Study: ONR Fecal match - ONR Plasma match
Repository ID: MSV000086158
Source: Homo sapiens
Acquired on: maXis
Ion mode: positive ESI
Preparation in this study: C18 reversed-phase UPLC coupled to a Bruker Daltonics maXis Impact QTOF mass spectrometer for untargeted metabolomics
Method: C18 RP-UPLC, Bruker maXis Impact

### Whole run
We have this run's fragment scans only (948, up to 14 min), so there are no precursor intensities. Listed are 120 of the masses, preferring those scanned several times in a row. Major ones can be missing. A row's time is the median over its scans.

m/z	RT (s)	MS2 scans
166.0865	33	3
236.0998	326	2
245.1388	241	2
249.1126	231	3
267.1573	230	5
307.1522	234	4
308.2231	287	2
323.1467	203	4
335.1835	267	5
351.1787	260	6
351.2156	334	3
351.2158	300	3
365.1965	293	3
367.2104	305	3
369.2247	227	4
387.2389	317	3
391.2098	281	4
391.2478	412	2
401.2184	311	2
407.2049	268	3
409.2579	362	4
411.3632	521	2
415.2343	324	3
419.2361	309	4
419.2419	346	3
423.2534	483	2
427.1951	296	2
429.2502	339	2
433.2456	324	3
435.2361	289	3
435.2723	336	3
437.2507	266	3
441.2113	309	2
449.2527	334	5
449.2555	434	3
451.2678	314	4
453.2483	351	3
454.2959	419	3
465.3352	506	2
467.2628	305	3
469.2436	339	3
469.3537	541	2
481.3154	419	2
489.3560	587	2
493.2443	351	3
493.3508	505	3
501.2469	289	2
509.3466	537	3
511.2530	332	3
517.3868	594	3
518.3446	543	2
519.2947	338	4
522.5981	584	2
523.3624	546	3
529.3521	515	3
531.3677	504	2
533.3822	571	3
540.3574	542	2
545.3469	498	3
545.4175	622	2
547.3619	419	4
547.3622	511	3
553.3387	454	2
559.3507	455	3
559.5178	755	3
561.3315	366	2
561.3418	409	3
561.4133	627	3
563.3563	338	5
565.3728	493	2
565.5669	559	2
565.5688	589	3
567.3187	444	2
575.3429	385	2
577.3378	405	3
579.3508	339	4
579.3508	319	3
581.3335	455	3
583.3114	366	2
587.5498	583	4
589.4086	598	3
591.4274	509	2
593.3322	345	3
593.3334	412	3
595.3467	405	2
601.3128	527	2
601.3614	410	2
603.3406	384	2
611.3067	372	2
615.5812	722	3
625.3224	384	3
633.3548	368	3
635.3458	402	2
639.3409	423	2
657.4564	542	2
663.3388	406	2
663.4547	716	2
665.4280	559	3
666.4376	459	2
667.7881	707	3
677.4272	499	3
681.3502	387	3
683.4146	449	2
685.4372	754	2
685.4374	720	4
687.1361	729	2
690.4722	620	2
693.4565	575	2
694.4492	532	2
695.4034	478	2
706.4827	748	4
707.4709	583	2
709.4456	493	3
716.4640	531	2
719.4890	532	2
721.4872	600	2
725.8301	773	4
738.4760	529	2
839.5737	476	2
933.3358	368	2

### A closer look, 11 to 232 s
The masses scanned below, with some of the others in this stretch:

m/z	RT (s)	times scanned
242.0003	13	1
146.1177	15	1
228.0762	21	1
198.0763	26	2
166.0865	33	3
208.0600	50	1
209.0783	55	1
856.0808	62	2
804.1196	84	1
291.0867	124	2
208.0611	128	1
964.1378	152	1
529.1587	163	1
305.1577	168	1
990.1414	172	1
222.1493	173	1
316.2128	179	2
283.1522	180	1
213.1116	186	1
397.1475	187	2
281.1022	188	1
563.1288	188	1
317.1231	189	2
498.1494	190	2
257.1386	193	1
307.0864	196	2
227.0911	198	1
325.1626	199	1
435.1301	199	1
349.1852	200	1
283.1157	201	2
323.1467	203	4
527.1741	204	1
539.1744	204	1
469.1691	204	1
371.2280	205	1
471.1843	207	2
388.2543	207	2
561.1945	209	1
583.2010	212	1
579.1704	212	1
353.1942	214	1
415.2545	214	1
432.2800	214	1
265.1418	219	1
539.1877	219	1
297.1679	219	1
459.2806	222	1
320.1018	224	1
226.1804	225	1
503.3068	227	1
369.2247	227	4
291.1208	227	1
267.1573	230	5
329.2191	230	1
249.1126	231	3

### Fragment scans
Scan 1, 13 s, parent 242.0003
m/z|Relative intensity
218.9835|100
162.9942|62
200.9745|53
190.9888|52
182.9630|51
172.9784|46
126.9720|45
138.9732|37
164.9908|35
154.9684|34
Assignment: Reads as inorganic or metal-containing ion.

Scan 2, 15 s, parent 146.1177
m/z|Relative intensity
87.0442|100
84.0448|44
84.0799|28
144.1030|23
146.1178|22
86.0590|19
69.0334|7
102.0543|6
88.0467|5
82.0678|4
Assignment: Tentatively Acetylcholine, CC(=O)OCC[N+](C)(C)C (C7H16NO2, [M]+).
Structure candidates for C7H16NO2 [M]+, most likely first: 0.54 Acetylcholine, CC(=O)OCC[N+](C)(C)C; 0.09 Deoxycarnitine, C[N+](C)(C)CCCC(=O)O; 0.37 none of these

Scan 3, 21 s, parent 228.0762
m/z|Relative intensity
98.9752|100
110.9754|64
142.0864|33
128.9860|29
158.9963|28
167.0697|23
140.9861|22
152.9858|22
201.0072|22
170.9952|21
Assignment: Reads as calcium adduct ion (CaC5H18NO6+).

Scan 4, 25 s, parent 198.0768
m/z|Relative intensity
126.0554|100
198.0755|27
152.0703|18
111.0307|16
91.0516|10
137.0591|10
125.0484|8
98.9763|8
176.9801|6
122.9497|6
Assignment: Ion formula probably C9H12NO4+.

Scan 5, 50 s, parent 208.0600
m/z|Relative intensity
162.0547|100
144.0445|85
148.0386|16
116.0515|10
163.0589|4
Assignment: C10H10NO4+; most likely C10H9NO4 as [M+H]+. No structure assigned.
Structure candidates for C10H9NO4 [M+H]+, most likely first: 0.14 2-(7-hydroxy-2-oxo-1,3-dihydroindol-3-yl)acetic acid, O=C(O)CC1C(=O)Nc2c(O)cccc21; 0.05 2-(6-hydroxy-2-oxo-1,3-dihydroindol-3-yl)acetic acid, O=C(O)CC1C(=O)Nc2cc(O)ccc21; 0.03 2-(5-hydroxy-2-oxo-1,3-dihydroindol-3-yl)acetic acid, O=C(O)CC1C(=O)Nc2ccc(O)cc21 (in silico); 0.78 none of these

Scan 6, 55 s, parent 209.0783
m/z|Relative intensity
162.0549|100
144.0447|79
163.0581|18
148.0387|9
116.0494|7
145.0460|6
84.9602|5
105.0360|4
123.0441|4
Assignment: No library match. No formula scored well.

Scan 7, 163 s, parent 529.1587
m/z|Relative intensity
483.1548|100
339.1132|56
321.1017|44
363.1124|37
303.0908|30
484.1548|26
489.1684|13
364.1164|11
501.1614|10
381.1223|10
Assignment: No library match. Formula candidates: C33H25N2O3S+, score 0.14; C23H30ClN2O10+, score 0.09. Mass differences fit CH2O2 to 483.1548.

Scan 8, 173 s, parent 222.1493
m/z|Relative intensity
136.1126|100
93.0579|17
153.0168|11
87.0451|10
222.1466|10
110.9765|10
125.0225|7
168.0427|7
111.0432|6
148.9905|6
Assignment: The ion is C13H20NO2+.

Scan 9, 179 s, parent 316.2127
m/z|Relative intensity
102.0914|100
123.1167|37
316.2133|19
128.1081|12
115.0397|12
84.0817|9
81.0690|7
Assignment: C16H30NO5+; most likely C16H29NO5 as [M+H]+. No structure assigned.
Structure candidates for C16H29NO5 [M+H]+, most likely first: 0.11 COC(=O)CCC(=O)OCCN1C(C)(C)CC(O)CC1(C)C; 0.03 CC1(C)CC(OC(=O)CCCC(=O)O)CC(C)(C)N1CCO (in silico); 0.03 COC(=O)CCC(=O)OC1CC(C)(C)N(CCO)C(C)(C)C1 (in silico); 0.83 none of these

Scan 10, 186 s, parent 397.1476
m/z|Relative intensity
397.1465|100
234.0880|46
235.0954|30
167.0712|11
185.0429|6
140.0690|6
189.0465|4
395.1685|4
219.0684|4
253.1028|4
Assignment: C17H26NaO9+; most likely C17H26O9 as [M+Na]+. No structure assigned.
Structure candidates for C17H26O9 [M+Na]+, most likely first: 0.41 Dihydrosyringin, COc1cc(CCCO)cc(OC)c1OC1OC(CO)C(O)C(O)C1O; 0.59 none of these

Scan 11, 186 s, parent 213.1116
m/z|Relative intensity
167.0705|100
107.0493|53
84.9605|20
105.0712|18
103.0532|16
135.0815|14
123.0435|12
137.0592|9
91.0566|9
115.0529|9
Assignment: C11H17O4+; most likely C11H16O4 as [M+H]+. No structure assigned. Class: Phenols.

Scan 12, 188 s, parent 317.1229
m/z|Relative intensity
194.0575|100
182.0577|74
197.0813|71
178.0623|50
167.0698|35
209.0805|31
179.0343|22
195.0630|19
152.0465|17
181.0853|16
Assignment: C14H21O8+; most likely C14H20O8 as [M+H]+. No structure assigned.

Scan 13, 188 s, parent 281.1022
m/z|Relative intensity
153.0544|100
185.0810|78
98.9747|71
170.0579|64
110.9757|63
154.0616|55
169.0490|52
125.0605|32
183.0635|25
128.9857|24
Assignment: C14H17O6+; most likely C14H16O6 as [M+H]+. No structure assigned.

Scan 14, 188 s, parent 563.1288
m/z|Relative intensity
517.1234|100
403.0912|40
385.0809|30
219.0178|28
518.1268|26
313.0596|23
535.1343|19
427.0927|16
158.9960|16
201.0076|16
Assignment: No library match. Formula candidates: C32H23N2O6S+, score 0.09. Mass differences fit CO to 535.1343, CH2O2 to 517.1234.

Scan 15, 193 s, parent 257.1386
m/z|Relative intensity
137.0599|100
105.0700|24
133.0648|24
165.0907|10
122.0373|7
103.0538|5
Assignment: C13H21O5+; most likely C13H20O5 as [M+H]+. No structure assigned.
Structure candidates for C13H20O5 [M+H]+, most likely first: 0.50 2-[4-(3-Hydroxypropyl)-2-methoxyphenoxy]-1,3-propanediol, COc1cc(CCCO)ccc1OC(CO)CO; 0.50 none of these

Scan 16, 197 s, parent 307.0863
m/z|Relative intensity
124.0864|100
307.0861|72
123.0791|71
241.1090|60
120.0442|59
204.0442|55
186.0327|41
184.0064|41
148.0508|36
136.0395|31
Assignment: Likely Cc1cc(C)nc(NS(=O)(=O)c2ccc(NC=O)cc2)n1 (C13H14N4O3S, [M+H]+). Class: Benzene and substituted derivatives.
Structure candidates for C13H14N4O3S [M+H]+, most likely first: 0.72 Cc1cc(C)nc(NS(=O)(=O)c2ccc(NC=O)cc2)n1; 0.28 none of these

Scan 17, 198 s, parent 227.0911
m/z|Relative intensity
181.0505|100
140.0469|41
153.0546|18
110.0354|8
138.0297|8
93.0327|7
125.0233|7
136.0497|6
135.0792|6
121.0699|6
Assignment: C11H15O5+; most likely C11H14O5 as [M+H]+. No structure assigned.
Structure candidates for C11H14O5 [M+H]+, most likely first: 0.49 COc1cc(C(=O)CCO)cc(OC)c1O; 0.04 3-hydroxy-1-(3-hydroxy-4,5-dimethoxyphenyl)propan-1-one, COc1cc(C(=O)CCO)cc(O)c1OC; 0.47 none of these

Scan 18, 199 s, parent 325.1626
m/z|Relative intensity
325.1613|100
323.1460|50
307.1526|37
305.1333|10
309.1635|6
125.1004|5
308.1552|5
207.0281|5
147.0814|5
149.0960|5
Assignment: The ion is C15H26NaO6+. A better scan would help confirm this.

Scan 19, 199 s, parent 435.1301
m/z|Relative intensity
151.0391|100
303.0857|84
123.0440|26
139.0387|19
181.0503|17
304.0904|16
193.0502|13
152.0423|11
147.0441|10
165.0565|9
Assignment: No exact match. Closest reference: a known compound, OCC1OC(Oc2cc(O)c3c(c2)OC(c2ccc(O)c(O)c2)C(O)C3)C(O)C1O ([M+H]+ 423.1286), shifted by +12.0000 (+C). So [M+H]+ of C21H22O10. The formula is firmer than the structure.

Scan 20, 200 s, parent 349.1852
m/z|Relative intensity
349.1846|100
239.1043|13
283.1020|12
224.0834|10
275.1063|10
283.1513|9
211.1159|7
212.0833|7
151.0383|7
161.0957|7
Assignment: Ion formula probably C14H30NaO8+. Another ion of the same compound would help confirm this.

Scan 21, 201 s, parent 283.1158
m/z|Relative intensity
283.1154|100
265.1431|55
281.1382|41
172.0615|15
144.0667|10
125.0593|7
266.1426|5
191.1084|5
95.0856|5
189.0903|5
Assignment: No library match. No formula scored well. By mass alone: 144.0667 C6H10NO3+, 95.0856 C7H11+.

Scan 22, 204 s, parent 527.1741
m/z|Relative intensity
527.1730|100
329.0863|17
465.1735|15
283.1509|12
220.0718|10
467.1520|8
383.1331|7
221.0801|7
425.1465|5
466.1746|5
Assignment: C22H32NaO13+; most likely C22H32O13 as [M+Na]+. No structure assigned. Class: Saccharolipids.
Structure candidates for C22H32O13 [M+Na]+, most likely first: 0.10 COc1cc(CCO)cc(OC)c1OC1OC(COC(=O)CC(C)(O)CC(=O)O)C(O)C(O)C1O (in silico); 0.04 COc1cc(CC(O)CO)ccc1OC1OC(COC(=O)CC(C)(O)CC(=O)O)C(O)C(O)C1O (in silico); 0.86 none of these

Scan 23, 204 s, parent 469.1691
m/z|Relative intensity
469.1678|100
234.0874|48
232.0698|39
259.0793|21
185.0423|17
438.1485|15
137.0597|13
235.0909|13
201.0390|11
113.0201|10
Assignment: C20H30NaO11+; most likely C20H30O11 as [M+Na]+. No structure assigned.
Structure candidates for C20H30O11 [M+Na]+, most likely first: 0.41 COc1cc(C=CCO)cc(OC)c1OC(CO)COC1OC(CO)C(O)C(O)C1O; 0.59 none of these

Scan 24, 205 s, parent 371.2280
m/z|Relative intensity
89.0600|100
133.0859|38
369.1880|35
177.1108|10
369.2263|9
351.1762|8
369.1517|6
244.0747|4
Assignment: Ion formula probably C16H35O9+. A better scan would help confirm this.

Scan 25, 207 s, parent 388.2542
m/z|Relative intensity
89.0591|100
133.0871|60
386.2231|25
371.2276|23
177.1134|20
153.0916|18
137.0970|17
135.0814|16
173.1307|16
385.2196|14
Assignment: Likely Octaethylene glycol, OCCOCCOCCOCCOCCOCCOCCOCCO (C16H34O9, [M+NH4]+).
Structure candidates for C16H34O9 [M+NH4]+, most likely first: 0.77 Octaethylene glycol, OCCOCCOCCOCCOCCOCCOCCOCCO; 0.23 none of these

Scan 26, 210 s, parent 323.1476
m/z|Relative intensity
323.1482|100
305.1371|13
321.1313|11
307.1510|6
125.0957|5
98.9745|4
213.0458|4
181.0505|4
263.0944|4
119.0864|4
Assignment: Ion formula probably C15H24NaO6+. A better scan would help confirm this.

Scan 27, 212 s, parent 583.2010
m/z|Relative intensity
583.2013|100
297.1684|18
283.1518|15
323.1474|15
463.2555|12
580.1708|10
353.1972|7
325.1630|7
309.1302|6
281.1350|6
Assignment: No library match. Formula candidates: C22H35N2O16+, score 0.11.

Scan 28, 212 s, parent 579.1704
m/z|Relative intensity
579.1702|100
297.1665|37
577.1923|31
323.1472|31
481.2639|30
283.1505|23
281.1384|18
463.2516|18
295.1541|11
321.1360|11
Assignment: C25H32NaO14+; most likely C25H32O14 as [M+Na]+. No structure assigned. A better scan would help confirm this.
Structure candidates for C25H32O14 [M+Na]+, most likely first: 0.14 COc1cc(C(O)C(O)CO)ccc1OC1OC(COC(=O)c2cc(OC)c(O)c(OC)c2)C(O)C(O)C1O (in silico); 0.86 none of these

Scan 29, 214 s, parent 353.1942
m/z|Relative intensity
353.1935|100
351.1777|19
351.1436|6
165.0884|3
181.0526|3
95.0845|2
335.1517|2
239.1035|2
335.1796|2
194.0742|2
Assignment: Ion formula probably C17H30NaO6+. The call may need more than this one scan.

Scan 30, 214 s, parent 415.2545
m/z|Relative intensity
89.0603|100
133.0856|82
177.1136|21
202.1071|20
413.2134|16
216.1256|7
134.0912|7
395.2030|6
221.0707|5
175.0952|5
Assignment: Likely Nonaethylene glycol, OCCOCCOCCOCCOCCOCCOCCOCCOCCO (C18H38O10, [M+H]+). Class: Organooxygen compounds.
Structure candidates for C18H38O10 [M+H]+, most likely first: 0.76 Nonaethylene glycol, OCCOCCOCCOCCOCCOCCOCCOCCOCCO; 0.24 none of these

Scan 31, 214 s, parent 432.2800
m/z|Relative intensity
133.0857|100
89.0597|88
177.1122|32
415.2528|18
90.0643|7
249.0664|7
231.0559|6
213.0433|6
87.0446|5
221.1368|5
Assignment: Comes out with scan 30, and together they fit one molecule, C18H38O10, as [M+H]+ there and [M+NH4]+ here. Likely Nonaethylene glycol, OCCOCCOCCOCCOCCOCCOCCOCCOCCO (C18H38O10, [M+NH4]+). Class: Organooxygen compounds.
Structure candidates for C18H38O10 [M+NH4]+, most likely first: 0.85 Nonaethylene glycol, OCCOCCOCCOCCOCCOCCOCCOCCOCCO; 0.15 none of these

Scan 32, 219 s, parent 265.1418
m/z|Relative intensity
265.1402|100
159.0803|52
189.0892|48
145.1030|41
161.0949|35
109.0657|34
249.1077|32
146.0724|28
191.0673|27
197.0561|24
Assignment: Ion formula probably C13H22NaO4+. A better scan would help confirm this.

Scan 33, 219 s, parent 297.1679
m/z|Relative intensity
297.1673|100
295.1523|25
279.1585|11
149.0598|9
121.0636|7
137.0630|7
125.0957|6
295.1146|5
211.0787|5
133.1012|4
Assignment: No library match. No formula scored well. Mass differences fit H2O to 279.1585.

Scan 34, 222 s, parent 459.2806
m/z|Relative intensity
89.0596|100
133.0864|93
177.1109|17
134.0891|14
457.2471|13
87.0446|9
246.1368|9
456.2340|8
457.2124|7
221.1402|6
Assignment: Likely decaethylene glycol, OCCOCCOCCOCCOCCOCCOCCOCCOCCOCCO (C20H42O11, [M+H]+). Class: Organooxygen compounds. A better scan would help confirm this.
Structure candidates for C20H42O11 [M+H]+, most likely first: 0.84 decaethylene glycol, OCCOCCOCCOCCOCCOCCOCCOCCOCCOCCO; 0.16 none of these

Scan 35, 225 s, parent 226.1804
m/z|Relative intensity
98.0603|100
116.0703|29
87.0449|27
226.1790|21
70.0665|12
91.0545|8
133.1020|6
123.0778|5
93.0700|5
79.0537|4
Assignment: C13H24NO2+; most likely C13H23NO2 as [M+H]+. No structure assigned.

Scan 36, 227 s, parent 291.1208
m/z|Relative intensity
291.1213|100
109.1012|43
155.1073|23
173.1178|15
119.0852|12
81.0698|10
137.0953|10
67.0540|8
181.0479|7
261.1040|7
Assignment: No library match. Formula candidates: C14H20NaO5+, score 0.14. By mass alone: 109.1012 C8H13+.

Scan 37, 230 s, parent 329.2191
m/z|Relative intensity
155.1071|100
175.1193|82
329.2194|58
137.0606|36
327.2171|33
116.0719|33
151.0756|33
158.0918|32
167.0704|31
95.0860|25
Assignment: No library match. Formula candidates: C15H29N4O4+, score 0.14. By mass alone: 116.0719 C5H10NO2+, 95.0860 C7H11+.

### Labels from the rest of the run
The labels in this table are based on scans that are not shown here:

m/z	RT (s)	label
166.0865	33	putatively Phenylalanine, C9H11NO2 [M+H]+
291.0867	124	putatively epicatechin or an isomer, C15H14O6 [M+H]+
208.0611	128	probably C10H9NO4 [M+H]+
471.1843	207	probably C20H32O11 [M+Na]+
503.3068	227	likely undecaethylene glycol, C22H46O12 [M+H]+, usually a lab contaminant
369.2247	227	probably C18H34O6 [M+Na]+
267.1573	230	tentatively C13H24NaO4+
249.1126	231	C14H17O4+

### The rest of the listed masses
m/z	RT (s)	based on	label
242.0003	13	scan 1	probably an inorganic or metal-containing ion
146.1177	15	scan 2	tentatively Acetylcholine, C7H16NO2 [M]+
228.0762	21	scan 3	probably a calcium adduct ion
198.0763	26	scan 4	tentatively C9H12NO4+
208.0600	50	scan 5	probably C10H9NO4 [M+H]+
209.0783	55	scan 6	no label
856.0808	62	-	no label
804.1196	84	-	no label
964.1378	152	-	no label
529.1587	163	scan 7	no label
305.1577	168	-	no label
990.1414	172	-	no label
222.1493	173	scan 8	C13H20NO2+
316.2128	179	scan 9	probably C16H29NO5 [M+H]+
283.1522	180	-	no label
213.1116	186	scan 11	probably C11H16O4 [M+H]+
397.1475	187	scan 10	probably C17H26O9 [M+Na]+
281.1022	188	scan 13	probably C14H16O6 [M+H]+
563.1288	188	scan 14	no label
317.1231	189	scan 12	probably C14H20O8 [M+H]+
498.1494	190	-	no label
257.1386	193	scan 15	probably C13H20O5 [M+H]+
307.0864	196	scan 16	likely Cc1cc(C)nc(NS(=O)(=O)c2ccc(NC=O)cc2)n1, C13H14N4O3S [M+H]+
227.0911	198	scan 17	probably C11H14O5 [M+H]+
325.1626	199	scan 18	probably C15H26NaO6+
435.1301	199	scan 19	probably C21H22O10 [M+H]+
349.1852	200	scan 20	tentatively C14H30NaO8+
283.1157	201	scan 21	no label
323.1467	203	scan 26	tentatively C15H24NaO6+
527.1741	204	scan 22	probably C22H32O13 [M+Na]+
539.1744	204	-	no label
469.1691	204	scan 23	probably C20H30O11 [M+Na]+
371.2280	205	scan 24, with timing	probably [M+H]+ of the molecule that gives 388.2543 (likely Octaethylene glycol), usually a lab contaminant
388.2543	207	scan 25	likely Octaethylene glycol, C16H34O9 [M+NH4]+, usually a lab contaminant
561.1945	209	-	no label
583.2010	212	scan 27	no label
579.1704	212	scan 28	probably C25H32O14 [M+Na]+
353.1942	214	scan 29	tentatively C17H30NaO6+
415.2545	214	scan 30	likely Nonaethylene glycol, C18H38O10 [M+H]+, usually a lab contaminant
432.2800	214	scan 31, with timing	probably [M+NH4]+ of the molecule that gives 415.2545 (likely Nonaethylene glycol), usually a lab contaminant
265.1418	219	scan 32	tentatively C13H22NaO4+
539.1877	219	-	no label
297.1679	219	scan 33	no label
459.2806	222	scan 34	likely decaethylene glycol, C20H42O11 [M+H]+, usually a lab contaminant
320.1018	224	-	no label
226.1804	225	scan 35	probably C13H23NO2 [M+H]+
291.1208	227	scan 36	no label
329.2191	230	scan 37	no label

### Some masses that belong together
- At 207 s, 2 masses probably come from one molecule, likely Octaethylene glycol (C16H34O9), usually a lab contaminant: 388.2543 [M+NH4]+ and 371.2280 [M+H]+.
- At 214 s, 2 masses probably come from one molecule, likely Nonaethylene glycol (C18H38O10), usually a lab contaminant: 415.2545 [M+H]+ and 432.2800 [M+NH4]+.